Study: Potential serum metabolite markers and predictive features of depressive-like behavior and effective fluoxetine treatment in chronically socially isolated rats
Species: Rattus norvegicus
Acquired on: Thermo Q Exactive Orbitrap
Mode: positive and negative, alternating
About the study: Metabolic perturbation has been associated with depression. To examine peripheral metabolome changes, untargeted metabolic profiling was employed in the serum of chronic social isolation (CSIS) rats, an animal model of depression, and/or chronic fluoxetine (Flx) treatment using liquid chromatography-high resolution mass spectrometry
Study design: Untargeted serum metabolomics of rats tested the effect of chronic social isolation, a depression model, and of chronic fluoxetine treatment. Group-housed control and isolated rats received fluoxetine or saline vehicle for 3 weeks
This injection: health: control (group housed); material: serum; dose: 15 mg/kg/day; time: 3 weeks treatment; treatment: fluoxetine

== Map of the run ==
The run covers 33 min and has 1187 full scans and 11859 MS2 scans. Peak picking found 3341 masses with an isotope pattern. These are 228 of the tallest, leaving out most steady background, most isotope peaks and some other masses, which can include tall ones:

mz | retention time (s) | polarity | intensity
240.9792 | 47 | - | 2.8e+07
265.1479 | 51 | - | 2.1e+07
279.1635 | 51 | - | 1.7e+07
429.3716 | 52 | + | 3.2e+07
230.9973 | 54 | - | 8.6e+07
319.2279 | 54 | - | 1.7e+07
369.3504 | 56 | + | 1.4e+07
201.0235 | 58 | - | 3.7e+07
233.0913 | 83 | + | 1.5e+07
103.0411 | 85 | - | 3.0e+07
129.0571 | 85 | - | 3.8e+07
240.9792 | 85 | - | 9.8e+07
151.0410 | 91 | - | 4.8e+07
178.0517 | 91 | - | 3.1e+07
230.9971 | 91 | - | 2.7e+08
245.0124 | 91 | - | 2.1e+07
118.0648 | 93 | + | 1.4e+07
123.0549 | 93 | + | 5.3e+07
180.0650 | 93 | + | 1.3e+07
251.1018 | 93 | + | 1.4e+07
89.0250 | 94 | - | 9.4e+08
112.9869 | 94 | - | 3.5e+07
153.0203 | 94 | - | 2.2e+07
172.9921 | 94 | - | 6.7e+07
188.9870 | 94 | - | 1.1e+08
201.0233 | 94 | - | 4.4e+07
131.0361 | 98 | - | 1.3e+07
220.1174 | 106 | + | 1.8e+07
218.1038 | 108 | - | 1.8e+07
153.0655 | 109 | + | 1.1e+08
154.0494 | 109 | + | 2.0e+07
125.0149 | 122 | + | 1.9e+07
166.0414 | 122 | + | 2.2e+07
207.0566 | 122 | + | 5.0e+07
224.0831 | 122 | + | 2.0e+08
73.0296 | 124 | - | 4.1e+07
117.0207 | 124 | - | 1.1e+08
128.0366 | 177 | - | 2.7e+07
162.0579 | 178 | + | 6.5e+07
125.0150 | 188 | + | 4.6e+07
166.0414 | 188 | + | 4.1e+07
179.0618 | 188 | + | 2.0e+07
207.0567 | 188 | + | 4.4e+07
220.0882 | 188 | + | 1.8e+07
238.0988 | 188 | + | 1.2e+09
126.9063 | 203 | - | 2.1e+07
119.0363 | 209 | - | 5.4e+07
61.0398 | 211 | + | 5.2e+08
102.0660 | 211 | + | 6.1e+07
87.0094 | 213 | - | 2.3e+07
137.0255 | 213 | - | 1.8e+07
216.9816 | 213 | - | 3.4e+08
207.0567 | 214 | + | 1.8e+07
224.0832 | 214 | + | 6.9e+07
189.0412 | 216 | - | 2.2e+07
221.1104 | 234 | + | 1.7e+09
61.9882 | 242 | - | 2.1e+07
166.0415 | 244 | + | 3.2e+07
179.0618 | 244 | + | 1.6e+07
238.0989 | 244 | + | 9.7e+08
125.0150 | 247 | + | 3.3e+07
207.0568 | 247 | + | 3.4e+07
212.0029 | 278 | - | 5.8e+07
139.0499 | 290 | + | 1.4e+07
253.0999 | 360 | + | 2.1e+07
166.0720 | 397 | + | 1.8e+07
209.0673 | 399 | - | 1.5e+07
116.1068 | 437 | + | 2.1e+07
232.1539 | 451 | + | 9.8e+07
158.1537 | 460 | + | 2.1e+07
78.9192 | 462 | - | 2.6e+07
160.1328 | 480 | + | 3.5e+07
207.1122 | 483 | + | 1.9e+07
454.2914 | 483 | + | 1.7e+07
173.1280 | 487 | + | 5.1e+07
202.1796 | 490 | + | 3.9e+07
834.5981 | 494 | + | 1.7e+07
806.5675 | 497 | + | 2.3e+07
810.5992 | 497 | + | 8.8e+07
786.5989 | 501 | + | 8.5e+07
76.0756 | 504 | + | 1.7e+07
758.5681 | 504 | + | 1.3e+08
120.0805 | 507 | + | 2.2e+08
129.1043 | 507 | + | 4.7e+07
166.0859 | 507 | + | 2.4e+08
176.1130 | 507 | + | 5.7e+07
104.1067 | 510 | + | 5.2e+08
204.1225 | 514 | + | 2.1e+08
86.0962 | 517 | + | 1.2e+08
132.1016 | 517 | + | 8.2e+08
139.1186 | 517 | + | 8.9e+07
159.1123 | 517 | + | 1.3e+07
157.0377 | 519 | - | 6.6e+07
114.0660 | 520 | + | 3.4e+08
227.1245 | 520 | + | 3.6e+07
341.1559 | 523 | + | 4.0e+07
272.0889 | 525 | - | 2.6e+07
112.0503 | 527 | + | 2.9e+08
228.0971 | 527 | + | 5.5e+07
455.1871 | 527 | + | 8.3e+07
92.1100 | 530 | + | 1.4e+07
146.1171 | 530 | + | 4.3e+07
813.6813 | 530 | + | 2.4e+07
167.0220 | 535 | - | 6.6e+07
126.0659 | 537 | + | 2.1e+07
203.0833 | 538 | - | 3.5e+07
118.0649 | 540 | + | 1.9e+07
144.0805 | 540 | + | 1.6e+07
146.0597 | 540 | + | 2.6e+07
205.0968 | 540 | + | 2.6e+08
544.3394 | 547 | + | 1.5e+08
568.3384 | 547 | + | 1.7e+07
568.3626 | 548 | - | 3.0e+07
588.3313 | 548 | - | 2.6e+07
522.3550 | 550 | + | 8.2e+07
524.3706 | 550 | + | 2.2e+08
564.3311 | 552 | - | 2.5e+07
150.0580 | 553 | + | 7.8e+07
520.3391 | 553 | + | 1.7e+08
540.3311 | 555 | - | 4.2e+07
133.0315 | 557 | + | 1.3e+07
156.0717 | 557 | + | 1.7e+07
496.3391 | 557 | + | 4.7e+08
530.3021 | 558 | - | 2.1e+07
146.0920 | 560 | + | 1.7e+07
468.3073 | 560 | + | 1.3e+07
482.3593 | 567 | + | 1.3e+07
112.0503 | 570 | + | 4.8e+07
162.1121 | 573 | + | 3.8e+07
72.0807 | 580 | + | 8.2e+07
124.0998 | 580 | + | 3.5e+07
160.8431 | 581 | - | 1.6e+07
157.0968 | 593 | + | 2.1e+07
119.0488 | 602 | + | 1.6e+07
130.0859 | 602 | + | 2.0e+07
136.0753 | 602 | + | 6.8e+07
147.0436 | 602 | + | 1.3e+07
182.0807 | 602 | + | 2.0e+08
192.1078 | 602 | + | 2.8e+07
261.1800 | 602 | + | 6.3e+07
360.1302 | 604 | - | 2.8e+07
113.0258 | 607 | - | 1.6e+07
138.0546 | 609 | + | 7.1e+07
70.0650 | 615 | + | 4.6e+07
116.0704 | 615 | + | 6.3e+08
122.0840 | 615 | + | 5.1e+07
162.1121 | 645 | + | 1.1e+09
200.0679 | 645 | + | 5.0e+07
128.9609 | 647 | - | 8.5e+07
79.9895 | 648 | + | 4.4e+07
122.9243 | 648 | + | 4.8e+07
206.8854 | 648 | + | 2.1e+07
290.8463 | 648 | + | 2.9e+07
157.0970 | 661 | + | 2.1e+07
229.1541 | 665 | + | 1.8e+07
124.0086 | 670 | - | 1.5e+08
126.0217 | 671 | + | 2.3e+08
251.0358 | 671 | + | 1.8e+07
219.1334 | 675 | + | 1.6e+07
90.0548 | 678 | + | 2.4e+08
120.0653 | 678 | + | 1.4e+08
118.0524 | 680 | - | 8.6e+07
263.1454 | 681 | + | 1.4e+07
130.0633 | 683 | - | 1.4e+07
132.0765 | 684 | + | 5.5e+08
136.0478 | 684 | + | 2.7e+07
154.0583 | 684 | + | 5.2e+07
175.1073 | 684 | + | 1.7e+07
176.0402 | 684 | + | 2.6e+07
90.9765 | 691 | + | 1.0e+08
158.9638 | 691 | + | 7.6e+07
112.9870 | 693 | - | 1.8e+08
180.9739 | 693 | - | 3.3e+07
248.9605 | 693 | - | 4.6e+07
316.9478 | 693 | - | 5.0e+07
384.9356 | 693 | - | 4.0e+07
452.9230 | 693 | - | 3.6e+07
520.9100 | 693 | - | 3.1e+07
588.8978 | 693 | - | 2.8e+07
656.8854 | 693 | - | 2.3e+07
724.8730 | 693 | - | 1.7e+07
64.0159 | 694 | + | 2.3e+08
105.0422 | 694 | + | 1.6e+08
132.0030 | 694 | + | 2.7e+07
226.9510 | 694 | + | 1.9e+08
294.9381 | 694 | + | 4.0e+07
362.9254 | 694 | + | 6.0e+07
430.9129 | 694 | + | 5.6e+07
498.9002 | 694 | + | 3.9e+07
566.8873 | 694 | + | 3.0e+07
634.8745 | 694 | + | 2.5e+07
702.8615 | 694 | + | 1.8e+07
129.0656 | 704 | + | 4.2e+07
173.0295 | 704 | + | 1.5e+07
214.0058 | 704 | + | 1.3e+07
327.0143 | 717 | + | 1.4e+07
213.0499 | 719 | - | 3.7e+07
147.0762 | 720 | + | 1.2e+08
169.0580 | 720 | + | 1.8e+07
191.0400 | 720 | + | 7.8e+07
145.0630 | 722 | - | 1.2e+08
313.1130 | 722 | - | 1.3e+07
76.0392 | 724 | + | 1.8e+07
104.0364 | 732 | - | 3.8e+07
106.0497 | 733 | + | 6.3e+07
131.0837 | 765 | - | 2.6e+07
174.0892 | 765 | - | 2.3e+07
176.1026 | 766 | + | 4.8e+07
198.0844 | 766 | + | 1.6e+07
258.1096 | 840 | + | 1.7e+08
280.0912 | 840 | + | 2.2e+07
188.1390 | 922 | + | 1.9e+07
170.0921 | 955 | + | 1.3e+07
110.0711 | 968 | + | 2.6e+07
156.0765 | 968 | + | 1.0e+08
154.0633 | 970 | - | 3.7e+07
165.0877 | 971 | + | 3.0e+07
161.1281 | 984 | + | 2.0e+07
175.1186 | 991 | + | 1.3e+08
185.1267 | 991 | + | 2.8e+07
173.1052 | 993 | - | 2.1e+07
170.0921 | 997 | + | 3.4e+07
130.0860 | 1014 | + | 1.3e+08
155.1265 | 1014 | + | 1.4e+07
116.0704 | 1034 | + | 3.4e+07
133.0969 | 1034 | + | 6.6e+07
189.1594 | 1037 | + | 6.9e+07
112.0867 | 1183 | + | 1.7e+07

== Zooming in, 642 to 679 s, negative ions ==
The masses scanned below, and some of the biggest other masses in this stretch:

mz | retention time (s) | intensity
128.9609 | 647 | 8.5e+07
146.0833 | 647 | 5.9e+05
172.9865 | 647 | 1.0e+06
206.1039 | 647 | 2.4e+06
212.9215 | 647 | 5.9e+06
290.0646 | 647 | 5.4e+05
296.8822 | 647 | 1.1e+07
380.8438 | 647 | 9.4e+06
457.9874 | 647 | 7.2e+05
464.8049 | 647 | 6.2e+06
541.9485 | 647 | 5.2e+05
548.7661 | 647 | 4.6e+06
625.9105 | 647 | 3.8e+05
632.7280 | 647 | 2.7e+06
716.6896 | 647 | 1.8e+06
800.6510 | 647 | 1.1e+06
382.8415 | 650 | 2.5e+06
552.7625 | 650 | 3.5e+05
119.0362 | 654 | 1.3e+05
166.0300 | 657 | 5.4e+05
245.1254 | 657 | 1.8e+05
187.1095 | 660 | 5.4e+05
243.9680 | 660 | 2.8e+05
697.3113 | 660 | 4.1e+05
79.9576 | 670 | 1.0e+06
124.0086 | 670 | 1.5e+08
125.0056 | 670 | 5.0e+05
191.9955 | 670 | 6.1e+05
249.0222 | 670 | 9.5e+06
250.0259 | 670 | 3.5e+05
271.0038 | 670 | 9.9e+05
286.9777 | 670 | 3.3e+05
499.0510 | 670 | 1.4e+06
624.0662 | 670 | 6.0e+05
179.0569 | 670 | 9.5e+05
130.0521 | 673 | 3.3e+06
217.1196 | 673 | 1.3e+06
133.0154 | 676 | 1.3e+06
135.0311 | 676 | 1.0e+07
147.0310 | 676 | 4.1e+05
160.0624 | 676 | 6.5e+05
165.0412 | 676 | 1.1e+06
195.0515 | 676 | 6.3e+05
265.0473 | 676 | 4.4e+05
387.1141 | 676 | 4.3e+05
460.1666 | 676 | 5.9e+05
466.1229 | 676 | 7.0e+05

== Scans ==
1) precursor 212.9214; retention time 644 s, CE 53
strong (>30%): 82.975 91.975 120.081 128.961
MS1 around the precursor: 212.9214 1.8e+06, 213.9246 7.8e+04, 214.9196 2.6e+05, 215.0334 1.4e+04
Likely inorganic or metal-containing ion.

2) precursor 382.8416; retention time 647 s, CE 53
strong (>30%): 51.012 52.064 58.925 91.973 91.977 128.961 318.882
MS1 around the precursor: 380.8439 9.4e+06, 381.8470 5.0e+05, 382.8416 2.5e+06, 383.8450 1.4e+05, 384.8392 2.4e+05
Likely inorganic or metal-containing ion.

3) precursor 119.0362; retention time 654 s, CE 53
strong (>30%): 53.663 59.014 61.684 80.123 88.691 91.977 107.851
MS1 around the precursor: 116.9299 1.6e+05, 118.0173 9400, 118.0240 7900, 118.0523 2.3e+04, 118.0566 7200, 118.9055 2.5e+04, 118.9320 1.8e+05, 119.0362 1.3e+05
Best ion formula, uncertain: C5H3N4-. Much of the strong signal is not assigned to this ion. The spectrum may be mixed.

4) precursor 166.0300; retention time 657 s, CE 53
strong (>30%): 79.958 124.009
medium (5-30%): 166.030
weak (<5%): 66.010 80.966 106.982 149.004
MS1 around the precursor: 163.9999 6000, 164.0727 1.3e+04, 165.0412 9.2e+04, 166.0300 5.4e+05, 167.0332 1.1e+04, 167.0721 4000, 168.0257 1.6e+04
[M-H]- of C3H9N3O3S; best candidate, uncertain: 2-carbamimidamidoethanesulfonic acid, N=C(N)NCCS(=O)(=O)O.
Candidates for C3H9N3O3S [M-H]-, with the chance of each: 51% 2-carbamimidamidoethanesulfonic acid, N=C(N)NCCS(=O)(=O)O | 49% something else

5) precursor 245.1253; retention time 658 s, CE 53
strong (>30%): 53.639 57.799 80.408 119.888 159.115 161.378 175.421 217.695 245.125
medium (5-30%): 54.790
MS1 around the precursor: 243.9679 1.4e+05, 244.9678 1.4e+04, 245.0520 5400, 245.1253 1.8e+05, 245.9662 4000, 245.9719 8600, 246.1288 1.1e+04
Composition C9H17N4O4-; not identified further. A better scan would help confirm this. Much of the strong signal is not assigned to this ion.

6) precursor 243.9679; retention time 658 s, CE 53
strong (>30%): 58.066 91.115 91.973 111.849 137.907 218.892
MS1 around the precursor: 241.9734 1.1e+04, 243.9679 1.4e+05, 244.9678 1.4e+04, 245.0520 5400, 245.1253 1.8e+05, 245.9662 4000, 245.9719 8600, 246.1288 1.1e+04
Likely inorganic or metal-containing ion.

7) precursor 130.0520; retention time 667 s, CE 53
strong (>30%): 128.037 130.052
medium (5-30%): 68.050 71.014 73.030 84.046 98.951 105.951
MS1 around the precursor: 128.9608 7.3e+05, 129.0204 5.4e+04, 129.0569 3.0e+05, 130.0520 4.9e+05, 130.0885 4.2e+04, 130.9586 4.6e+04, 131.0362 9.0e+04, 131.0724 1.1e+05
No annotation.

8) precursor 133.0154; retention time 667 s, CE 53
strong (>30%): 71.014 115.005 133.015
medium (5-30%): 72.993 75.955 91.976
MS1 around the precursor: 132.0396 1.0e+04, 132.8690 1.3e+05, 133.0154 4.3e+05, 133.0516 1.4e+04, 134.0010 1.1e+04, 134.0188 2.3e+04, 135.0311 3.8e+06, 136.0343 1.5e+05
Precursor loses H2O to 115.005.

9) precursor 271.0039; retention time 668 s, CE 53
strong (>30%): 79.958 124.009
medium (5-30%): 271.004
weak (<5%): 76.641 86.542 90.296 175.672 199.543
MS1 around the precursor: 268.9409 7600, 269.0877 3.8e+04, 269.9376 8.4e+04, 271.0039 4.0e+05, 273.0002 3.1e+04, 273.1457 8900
Best ion formula, uncertain: C12H8NaO4S-. This ion alone may not settle the call.

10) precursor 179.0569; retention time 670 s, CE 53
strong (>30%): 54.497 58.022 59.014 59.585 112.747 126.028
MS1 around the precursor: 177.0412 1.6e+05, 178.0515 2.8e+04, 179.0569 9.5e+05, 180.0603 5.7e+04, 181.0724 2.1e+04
Best ion formula, uncertain: C7H7N4O2-. Much of the strong signal is not assigned to this ion.

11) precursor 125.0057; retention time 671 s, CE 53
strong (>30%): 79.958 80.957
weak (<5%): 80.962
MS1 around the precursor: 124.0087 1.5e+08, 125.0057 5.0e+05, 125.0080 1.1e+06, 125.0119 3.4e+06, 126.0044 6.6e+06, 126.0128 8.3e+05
Likely inorganic or metal-containing ion. The spectrum may be mixed.

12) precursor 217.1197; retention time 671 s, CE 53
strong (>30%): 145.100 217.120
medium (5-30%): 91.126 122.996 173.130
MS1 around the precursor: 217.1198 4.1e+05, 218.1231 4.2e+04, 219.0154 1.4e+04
C9H17N2O4-; most likely C9H18N2O4 as [M-H]-. No structure assigned. A better scan would help confirm this.
Peaks: m/z 217.120 C9H17N2O4- precursor | m/z 173.130 C8H17N2O2- loss of CO2 | m/z 145.100 C6H13N2O2- loss of C3H4O2

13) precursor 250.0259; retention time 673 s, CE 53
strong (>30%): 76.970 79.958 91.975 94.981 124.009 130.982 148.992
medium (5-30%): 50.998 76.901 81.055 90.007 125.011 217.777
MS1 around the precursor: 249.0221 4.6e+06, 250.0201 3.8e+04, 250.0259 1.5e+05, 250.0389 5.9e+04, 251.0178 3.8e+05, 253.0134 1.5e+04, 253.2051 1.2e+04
Likely inorganic or metal-containing ion.

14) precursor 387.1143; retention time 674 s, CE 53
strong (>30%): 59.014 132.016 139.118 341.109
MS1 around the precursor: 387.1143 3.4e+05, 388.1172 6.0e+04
Best ion formula, uncertain: C13H23O13-.
Peaks: m/z 341.109 C12H21O11- loss of CH2O2 | m/z 59.014 C2H3O2-

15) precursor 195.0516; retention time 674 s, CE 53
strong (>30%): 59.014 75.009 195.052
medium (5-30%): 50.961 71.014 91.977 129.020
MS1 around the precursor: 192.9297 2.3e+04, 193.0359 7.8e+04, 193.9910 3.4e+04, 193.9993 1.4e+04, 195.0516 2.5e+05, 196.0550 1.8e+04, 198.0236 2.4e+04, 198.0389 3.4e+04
Composition C6H11O7-; not identified further.
Peaks: m/z 195.052 C6H11O7- precursor | m/z 129.020 C5H5O4- | m/z 75.009 C2H3O3- loss of C4H8O4 | m/z 71.014 C3H3O2- loss of C3H8O5 | m/z 59.014 C2H3O2- loss of C4H8O5

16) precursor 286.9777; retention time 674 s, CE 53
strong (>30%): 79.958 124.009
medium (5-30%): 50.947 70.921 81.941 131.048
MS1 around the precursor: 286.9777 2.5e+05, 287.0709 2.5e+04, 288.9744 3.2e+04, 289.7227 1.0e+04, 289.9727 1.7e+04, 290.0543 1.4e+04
Likely inorganic or metal-containing ion.

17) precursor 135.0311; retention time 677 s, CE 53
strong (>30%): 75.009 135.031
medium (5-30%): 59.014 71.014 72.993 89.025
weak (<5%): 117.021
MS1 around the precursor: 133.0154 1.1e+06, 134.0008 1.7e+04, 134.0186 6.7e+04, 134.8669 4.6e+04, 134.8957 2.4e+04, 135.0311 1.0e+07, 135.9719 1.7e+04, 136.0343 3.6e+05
Best ion formula, uncertain: C5H3N4O-. A better scan would help confirm this. Much of the strong signal is not assigned to this ion.

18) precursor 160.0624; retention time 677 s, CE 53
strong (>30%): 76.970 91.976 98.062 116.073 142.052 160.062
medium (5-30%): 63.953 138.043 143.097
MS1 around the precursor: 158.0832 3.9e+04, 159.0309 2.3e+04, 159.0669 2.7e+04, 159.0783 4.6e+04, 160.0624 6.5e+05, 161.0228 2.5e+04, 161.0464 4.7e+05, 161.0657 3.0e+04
Precursor loses H2O to 142.052, CO2 to 116.073.

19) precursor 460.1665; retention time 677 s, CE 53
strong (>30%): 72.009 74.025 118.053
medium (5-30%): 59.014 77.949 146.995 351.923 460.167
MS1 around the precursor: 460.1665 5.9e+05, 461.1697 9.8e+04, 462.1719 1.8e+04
No confident match or formula.

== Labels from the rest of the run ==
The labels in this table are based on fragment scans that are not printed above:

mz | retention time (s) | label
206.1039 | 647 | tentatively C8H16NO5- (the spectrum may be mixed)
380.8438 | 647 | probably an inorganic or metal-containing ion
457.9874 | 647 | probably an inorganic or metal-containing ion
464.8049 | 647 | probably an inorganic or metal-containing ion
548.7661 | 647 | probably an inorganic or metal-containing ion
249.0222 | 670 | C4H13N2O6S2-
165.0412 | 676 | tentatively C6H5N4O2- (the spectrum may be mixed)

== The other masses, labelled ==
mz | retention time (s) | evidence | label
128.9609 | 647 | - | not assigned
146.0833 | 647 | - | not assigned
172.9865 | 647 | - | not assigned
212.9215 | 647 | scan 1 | probably an inorganic or metal-containing ion
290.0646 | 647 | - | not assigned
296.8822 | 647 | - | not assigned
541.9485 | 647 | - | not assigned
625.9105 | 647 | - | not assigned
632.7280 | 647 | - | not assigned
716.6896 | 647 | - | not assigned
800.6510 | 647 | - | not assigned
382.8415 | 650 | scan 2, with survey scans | probably an isotope peak of 380.8438
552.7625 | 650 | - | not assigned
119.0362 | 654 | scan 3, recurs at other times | tentatively C5H3N4- (the spectrum may be mixed) (perhaps background, or a peak's tail)
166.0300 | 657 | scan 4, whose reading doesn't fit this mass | not assigned
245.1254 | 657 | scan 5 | probably C9H17N4O4- (the spectrum may be mixed)
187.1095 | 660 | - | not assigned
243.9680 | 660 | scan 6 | probably an inorganic or metal-containing ion
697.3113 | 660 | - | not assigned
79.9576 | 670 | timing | probably an in-source fragment of the molecule that gives 271.0038 (tentatively C12H8NaO4S-)
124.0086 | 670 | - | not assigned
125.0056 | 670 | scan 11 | probably an inorganic or metal-containing ion
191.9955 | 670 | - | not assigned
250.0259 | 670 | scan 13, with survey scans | probably an isotope peak of 249.0222
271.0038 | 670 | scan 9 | tentatively C12H8NaO4S-
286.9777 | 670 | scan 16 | probably an inorganic or metal-containing ion
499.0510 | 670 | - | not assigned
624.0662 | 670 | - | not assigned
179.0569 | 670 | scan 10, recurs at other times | tentatively C7H7N4O2- (the spectrum may be mixed) (perhaps background, or a peak's tail)
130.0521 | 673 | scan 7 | not assigned
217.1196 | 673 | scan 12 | probably C9H18N2O4 [M-H]-
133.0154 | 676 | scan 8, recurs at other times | not assigned (perhaps background, or a peak's tail)
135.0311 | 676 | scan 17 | tentatively C5H3N4O- (the spectrum may be mixed)
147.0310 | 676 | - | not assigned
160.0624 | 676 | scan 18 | not assigned
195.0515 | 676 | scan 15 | C6H11O7-
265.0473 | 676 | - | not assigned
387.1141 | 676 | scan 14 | tentatively C13H23O13-
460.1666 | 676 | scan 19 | not assigned
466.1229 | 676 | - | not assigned